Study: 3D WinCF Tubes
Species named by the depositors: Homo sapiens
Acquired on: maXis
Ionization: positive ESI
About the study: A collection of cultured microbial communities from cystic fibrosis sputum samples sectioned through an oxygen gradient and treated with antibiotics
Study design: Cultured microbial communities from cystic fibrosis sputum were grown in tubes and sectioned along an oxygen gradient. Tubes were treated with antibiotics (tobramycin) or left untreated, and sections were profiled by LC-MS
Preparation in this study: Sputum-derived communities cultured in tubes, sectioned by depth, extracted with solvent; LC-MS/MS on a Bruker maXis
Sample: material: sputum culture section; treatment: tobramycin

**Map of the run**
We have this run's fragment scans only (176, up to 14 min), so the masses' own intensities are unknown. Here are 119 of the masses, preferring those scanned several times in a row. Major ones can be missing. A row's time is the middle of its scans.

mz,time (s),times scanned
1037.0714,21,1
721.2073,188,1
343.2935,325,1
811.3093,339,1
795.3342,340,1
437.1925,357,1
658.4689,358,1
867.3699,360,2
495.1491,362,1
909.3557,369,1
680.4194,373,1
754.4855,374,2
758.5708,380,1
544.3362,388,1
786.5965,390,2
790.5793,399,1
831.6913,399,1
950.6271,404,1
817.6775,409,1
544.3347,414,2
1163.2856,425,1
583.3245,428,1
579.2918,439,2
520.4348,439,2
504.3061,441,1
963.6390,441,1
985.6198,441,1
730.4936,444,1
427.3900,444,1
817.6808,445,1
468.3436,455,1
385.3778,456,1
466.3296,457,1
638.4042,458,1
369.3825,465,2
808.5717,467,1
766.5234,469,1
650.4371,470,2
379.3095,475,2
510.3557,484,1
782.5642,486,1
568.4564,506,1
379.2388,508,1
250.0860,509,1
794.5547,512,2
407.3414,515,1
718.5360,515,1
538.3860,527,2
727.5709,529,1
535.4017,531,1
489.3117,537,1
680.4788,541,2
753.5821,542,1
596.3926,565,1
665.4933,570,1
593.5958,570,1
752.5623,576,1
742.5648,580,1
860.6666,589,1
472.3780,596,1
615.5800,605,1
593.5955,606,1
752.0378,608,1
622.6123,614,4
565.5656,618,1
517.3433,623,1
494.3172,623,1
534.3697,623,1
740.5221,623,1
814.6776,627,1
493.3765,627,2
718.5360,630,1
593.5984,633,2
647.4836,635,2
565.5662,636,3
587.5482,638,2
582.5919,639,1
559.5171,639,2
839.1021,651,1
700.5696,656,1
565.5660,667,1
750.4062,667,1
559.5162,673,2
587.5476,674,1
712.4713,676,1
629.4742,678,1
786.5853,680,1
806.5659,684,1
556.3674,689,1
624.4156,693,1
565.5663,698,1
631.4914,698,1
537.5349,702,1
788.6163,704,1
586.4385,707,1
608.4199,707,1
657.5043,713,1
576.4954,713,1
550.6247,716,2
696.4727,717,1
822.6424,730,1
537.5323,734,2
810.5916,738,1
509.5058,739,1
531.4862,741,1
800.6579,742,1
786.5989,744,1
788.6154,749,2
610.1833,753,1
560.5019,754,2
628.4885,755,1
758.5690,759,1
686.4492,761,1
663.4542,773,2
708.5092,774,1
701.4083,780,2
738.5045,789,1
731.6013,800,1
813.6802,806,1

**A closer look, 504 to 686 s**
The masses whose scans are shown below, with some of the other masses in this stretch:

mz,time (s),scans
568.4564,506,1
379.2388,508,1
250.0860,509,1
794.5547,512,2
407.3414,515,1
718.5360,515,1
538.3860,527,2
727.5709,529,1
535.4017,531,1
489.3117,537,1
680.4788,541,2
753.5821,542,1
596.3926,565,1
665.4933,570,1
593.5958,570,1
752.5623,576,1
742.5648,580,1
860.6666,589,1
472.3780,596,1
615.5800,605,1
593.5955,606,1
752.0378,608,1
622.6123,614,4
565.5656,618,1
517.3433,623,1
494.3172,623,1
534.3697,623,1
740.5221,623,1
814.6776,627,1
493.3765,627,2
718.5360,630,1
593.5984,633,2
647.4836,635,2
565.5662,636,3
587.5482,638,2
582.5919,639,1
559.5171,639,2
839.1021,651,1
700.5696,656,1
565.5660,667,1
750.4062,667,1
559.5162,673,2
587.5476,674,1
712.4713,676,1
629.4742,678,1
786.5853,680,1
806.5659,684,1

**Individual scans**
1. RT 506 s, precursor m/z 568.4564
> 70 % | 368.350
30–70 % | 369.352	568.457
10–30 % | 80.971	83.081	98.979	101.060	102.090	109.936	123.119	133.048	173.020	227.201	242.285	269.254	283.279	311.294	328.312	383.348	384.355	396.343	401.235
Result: Ion formula probably C33H62NO6+. A better scan would help confirm this.

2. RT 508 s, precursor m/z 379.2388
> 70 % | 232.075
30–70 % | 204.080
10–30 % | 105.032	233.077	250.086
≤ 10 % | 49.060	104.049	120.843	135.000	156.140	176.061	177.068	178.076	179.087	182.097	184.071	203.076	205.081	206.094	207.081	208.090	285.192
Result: [M+NH4]+ of C24H27NO2, probably Octocrylene, CCCCC(CC)COC(=O)C(C#N)=C(c1ccccc1)c1ccccc1. Much of the strong signal is not assigned to this ion.

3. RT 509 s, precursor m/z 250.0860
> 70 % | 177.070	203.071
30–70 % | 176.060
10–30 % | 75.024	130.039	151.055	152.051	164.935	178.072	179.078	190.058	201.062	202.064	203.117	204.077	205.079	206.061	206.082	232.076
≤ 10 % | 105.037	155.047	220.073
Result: Ion formula probably C16H12NO2+. This spectrum alone may not be enough to confirm it.
Peak assignments:
232.076 C16H10NO+ (H2O lost)
202.064 C15H8N+ (CH4O2 lost)
177.070 C14H9+ (C2H3NO2 lost)
151.055 C12H7+ (C4H5NO2 lost)

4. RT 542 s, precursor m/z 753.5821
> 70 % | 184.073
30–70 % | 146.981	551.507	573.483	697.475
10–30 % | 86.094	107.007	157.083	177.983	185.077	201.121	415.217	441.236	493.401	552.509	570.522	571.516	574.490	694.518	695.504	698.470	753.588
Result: Ion formula probably C41H83N2NaO6P+.
Peak assignments:
753.588 C41H83N2NaO6P+ (precursor)
695.504 C37H73N2NaO6P+ (C4H10 lost)
441.236 C21H39NaO6P+
157.083 C6H14NaO3+
146.981 C2H5NaO4P+

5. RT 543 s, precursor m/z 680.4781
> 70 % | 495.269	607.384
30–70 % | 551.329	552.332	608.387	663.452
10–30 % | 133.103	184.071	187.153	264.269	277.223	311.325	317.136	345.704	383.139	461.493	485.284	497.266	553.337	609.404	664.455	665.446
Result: Ion formula probably C42H67NO4P+.
Peak assignments:
663.452 C42H64O4P+ (NH3 lost)
609.404 C38H58O4P+ (C4H9N lost)
607.384 C38H56O4P+ (C4H11N lost)
551.329 C34H48O4P+
485.284 C29H42O4P+
383.139 C22H24O4P+
264.269 C18H34N+

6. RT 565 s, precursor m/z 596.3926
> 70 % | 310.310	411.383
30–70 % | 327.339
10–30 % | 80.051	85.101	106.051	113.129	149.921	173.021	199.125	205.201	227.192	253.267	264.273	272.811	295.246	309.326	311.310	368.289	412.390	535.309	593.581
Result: A weak lead: PS O-23:0, C29H58NO9P, [M+H]+.

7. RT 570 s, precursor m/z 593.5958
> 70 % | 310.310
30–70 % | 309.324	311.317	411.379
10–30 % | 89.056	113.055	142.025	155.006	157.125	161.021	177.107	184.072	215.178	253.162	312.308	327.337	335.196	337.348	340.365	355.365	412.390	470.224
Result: Ion formula probably C38H77N2O2+.
Possible structures for C38H76N2O2 [M+H]+ (probability):
38% CCCCCCCCCCCCCCCCCC(=O)NCCNC(=O)CCCCCCCCCCCCCCCCC
15% CC(C)CCCCCCCCCCCCCCC(=O)NCCNC(=O)CCCCCCCCCCCCCCC(C)C
47% not listed
Peak assignments:
355.365 C22H47N2O+
337.348 C23H45O+
327.337 C20H43N2O+
310.310 C20H40NO+
309.324 C20H41N2+
215.178 C16H23+

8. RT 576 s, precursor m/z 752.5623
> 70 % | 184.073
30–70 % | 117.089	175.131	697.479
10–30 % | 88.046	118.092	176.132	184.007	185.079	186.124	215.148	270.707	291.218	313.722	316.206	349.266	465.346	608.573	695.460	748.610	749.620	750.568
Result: Ion formula probably C43H79NO7P+. A better scan would help confirm this.

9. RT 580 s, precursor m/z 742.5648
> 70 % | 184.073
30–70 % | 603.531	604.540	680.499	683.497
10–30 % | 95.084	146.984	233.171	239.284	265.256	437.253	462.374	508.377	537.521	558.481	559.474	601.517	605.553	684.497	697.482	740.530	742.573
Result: No annotation.

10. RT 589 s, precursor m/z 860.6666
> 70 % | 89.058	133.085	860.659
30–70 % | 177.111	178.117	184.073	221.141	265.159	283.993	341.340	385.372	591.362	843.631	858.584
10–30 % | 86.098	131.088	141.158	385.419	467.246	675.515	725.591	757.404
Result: Low-mass fragments fit 89.058 C4H9O2+. Commonly read as 89.058 (polyethylene glycol unit), though other structures fit.

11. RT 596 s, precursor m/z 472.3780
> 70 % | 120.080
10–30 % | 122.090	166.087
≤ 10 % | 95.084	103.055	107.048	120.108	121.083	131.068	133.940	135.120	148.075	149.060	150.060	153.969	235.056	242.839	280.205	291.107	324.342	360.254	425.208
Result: Ion formula probably C30H50NO3+. A better scan would help confirm this.
Peak assignments:
360.254 C22H34NO3+
166.087 C9H12NO2+
149.060 C9H9O2+
148.075 C9H10NO+
120.080 C8H10N+
107.048 C7H7O+
103.055 C8H7+
95.084 C7H11+

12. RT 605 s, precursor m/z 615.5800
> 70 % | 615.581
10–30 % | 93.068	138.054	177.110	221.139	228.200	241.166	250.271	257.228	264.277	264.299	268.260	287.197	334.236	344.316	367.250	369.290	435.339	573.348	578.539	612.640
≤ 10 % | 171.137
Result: Ion formula probably C38H76N2NaO2+. This ion alone may not settle the call.

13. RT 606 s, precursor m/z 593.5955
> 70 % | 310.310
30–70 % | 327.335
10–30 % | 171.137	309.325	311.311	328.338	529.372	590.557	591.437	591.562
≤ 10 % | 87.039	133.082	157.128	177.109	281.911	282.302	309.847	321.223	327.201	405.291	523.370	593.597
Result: Likely formula C38H76N2O2 ([M+H]+, ion C38H77N2O2+).
Possible structures for C38H76N2O2 [M+H]+ (probability):
38% CCCCCCCCCCCCCCCCCC(=O)NCCNC(=O)CCCCCCCCCCCCCCCCC
7% CC(C)CCCCCCCCCCCCCCC(=O)NCCNC(=O)CCCCCCCCCCCCCCC(C)C
55% not listed
Peak assignments:
593.597 C38H77N2O2+ (precursor)
327.335 C20H43N2O+
310.310 C20H40NO+
309.325 C20H41N2+
171.137 C10H19O2+

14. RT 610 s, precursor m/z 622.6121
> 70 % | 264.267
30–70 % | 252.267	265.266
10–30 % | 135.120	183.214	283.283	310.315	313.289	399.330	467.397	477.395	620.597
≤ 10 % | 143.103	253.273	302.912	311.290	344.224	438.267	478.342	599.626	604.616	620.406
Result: Likely the lipid Cer 40:1;O2 (C40H79NO3, [M+H]+).
Peak assignments:
313.289 C23H37+
264.267 C18H34N+
252.267 C17H34N+

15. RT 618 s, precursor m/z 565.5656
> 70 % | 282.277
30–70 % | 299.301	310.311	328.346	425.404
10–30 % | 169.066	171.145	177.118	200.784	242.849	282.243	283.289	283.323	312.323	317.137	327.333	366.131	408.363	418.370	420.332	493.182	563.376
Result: Ion formula C36H73N2O2+; adduct and structure open. A better scan would help confirm this. Much of the strong signal is not assigned to this ion.

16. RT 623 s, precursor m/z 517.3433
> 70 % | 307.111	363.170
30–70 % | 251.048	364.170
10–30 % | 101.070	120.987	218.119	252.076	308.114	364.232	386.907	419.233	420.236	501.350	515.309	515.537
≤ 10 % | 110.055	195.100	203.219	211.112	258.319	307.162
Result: Ion formula C31H50O4P+; adduct and structure open. A better scan would help confirm this.

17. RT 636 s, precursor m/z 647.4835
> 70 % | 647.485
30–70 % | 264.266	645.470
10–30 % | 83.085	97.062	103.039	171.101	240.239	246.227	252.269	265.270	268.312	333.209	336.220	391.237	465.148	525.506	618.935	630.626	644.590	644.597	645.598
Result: Low-mass fragments fit 103.039 C4H7O3+, 83.085 C6H11+.

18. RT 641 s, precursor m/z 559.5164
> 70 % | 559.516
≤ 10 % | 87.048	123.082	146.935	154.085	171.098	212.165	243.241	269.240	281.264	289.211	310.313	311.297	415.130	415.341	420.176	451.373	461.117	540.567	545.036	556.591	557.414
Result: Ion formula C34H68N2NaO2+; adduct and structure open. This ion alone may not settle the call.

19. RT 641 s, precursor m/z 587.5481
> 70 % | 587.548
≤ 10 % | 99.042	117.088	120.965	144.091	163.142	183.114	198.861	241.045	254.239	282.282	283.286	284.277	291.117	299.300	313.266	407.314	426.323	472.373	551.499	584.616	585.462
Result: Ion formula probably C36H72N2NaO2+. This ion alone may not settle the call.

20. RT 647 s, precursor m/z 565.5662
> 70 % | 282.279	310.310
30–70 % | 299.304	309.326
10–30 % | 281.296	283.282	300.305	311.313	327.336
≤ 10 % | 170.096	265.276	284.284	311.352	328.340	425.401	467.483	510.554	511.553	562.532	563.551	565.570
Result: [M+H]+ of C36H72N2O2; probably N-[2-(hexadecanoylamino)ethyl]octadecanamide, CCCCCCCCCCCCCCCCCC(=O)NCCNC(=O)CCCCCCCCCCCCCCC or a near isomer.
Peak assignments:
565.570 C36H73N2O2+ (precursor)
327.336 C20H43N2O+
310.310 C20H40NO+
309.326 C20H41N2+
299.304 C18H39N2O+
282.279 C18H36NO+
281.296 C18H37N2+

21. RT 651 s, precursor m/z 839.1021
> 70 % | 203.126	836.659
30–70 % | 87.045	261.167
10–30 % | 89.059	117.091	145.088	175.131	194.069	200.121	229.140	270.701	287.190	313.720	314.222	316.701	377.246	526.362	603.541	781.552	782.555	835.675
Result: Low-mass fragments fit 89.059 C4H9O2+, 87.045 C4H7O2+.

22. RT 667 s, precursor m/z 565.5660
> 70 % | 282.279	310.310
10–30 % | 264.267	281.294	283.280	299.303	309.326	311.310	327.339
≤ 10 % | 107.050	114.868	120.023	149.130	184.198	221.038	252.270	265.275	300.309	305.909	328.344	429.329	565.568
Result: [M+H]+ of C36H72N2O2; probably N-[2-(hexadecanoylamino)ethyl]octadecanamide, CCCCCCCCCCCCCCCCCC(=O)NCCNC(=O)CCCCCCCCCCCCCCC or a near isomer.
Peak assignments:
565.568 C36H73N2O2+ (precursor)
327.339 C20H43N2O+
310.310 C20H40NO+
309.326 C20H41N2+
299.303 C18H39N2O+
282.279 C18H36NO+
281.294 C18H37N2+
264.267 C18H34N+
252.270 C17H34N+
107.050 C7H7O+

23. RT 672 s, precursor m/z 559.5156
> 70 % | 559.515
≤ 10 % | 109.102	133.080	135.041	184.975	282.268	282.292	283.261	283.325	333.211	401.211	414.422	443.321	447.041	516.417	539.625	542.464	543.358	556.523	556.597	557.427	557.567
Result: Ion formula C34H68N2NaO2+; adduct and structure open. This ion alone may not settle the call.

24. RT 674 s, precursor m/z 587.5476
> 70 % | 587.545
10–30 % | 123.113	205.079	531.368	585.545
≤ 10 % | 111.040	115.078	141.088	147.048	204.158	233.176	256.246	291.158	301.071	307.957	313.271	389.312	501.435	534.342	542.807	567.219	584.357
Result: Ion formula C36H72N2NaO2+; adduct and structure open. This ion alone may not settle the call.

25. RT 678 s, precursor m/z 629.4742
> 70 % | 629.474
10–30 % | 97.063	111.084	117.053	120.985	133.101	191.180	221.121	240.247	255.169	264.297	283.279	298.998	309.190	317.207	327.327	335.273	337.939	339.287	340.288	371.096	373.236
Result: Ion formula probably C37H66NaO6+. This ion alone may not settle the call.

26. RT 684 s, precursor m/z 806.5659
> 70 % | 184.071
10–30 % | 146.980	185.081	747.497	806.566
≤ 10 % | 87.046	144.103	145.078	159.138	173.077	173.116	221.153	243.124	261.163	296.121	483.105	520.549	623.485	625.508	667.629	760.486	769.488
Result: Likely formula C46H80NO8P ([M+H]+, ion C46H81NO8P+). Class: Glycerophospholipids.
Peak assignments:
806.566 C46H81NO8P+ (precursor)
747.497 C43H72O8P+ (C3H9N lost)
261.163 C20H21+
243.124 C12H19O5+
221.153 C14H21O2+
185.081 C9H13O4+
173.116 C9H17O3+
159.138 C9H19O2+

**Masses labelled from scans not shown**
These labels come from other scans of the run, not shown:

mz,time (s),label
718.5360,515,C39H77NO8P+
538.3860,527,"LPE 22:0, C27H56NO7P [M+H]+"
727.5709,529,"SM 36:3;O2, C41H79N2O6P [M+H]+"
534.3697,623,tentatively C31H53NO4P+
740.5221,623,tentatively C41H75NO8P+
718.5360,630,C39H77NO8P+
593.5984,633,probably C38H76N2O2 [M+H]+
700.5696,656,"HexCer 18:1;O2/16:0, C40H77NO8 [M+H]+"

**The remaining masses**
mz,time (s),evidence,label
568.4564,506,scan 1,tentatively C33H62NO6+
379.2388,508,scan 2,"likely Octocrylene, C24H27NO2 [M+NH4]+ (the spectrum may be mixed), usually a lab contaminant"
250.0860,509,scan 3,tentatively C16H12NO2+
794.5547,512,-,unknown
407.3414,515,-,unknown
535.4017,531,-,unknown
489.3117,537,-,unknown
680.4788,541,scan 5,tentatively C42H67NO4P+
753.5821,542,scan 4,tentatively C41H83N2NaO6P+
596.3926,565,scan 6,"tentatively PS O-23:0, C29H58NO9P [M+H]+"
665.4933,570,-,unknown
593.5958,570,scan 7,tentatively C38H77N2O2+
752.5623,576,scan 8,tentatively C43H79NO7P+
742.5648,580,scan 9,unknown
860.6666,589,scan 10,unknown
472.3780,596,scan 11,tentatively C30H50NO3+
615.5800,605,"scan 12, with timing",probably [M+Na]+ of the molecule that gives 593.5955 (C38H76N2O2)
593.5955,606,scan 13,probably C38H76N2O2 [M+H]+
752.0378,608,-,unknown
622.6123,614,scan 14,"likely Cer 40:1;O2, C40H79NO3 [M+H]+"
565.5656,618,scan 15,probably C36H73N2O2+ (the spectrum may be mixed)
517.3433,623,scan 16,probably C31H50O4P+
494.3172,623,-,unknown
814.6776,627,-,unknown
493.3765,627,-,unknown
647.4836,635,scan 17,unknown
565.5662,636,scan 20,"likely N-[2-(hexadecanoylamino)ethyl]octadecanamide or an isomer, C36H72N2O2 [M+H]+, usually a lab contaminant"
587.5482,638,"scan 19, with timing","probably [M+Na]+ of the molecule that gives 565.5662 (likely N-[2-(hexadecanoylamino)ethyl]octadecanamide or an isomer), usually a lab contaminant"
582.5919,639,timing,"probably [M+NH4]+ of the molecule that gives 565.5662 (likely N-[2-(hexadecanoylamino)ethyl]octadecanamide or an isomer), usually a lab contaminant"
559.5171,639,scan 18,probably C34H68N2NaO2+
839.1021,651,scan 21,unknown
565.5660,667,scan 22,"likely N-[2-(hexadecanoylamino)ethyl]octadecanamide or an isomer, C36H72N2O2 [M+H]+, usually a lab contaminant"
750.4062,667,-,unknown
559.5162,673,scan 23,probably C34H68N2NaO2+
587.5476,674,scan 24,probably C36H72N2NaO2+
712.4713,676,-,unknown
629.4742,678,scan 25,tentatively C37H66NaO6+
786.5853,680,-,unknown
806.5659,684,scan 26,probably C46H80NO8P [M+H]+

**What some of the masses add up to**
- At 606 s, 2 masses probably come from one molecule, C38H76N2O2: 593.5955 [M+H]+ and 615.5800 [M+Na]+.
- At 636 s, 3 masses probably come from one molecule, likely N-[2-(hexadecanoylamino)ethyl]octadecanamide or an isomer (C36H72N2O2), usually a lab contaminant: 565.5662 [M+H]+, 587.5482 [M+Na]+ and 582.5919 [M+NH4]+.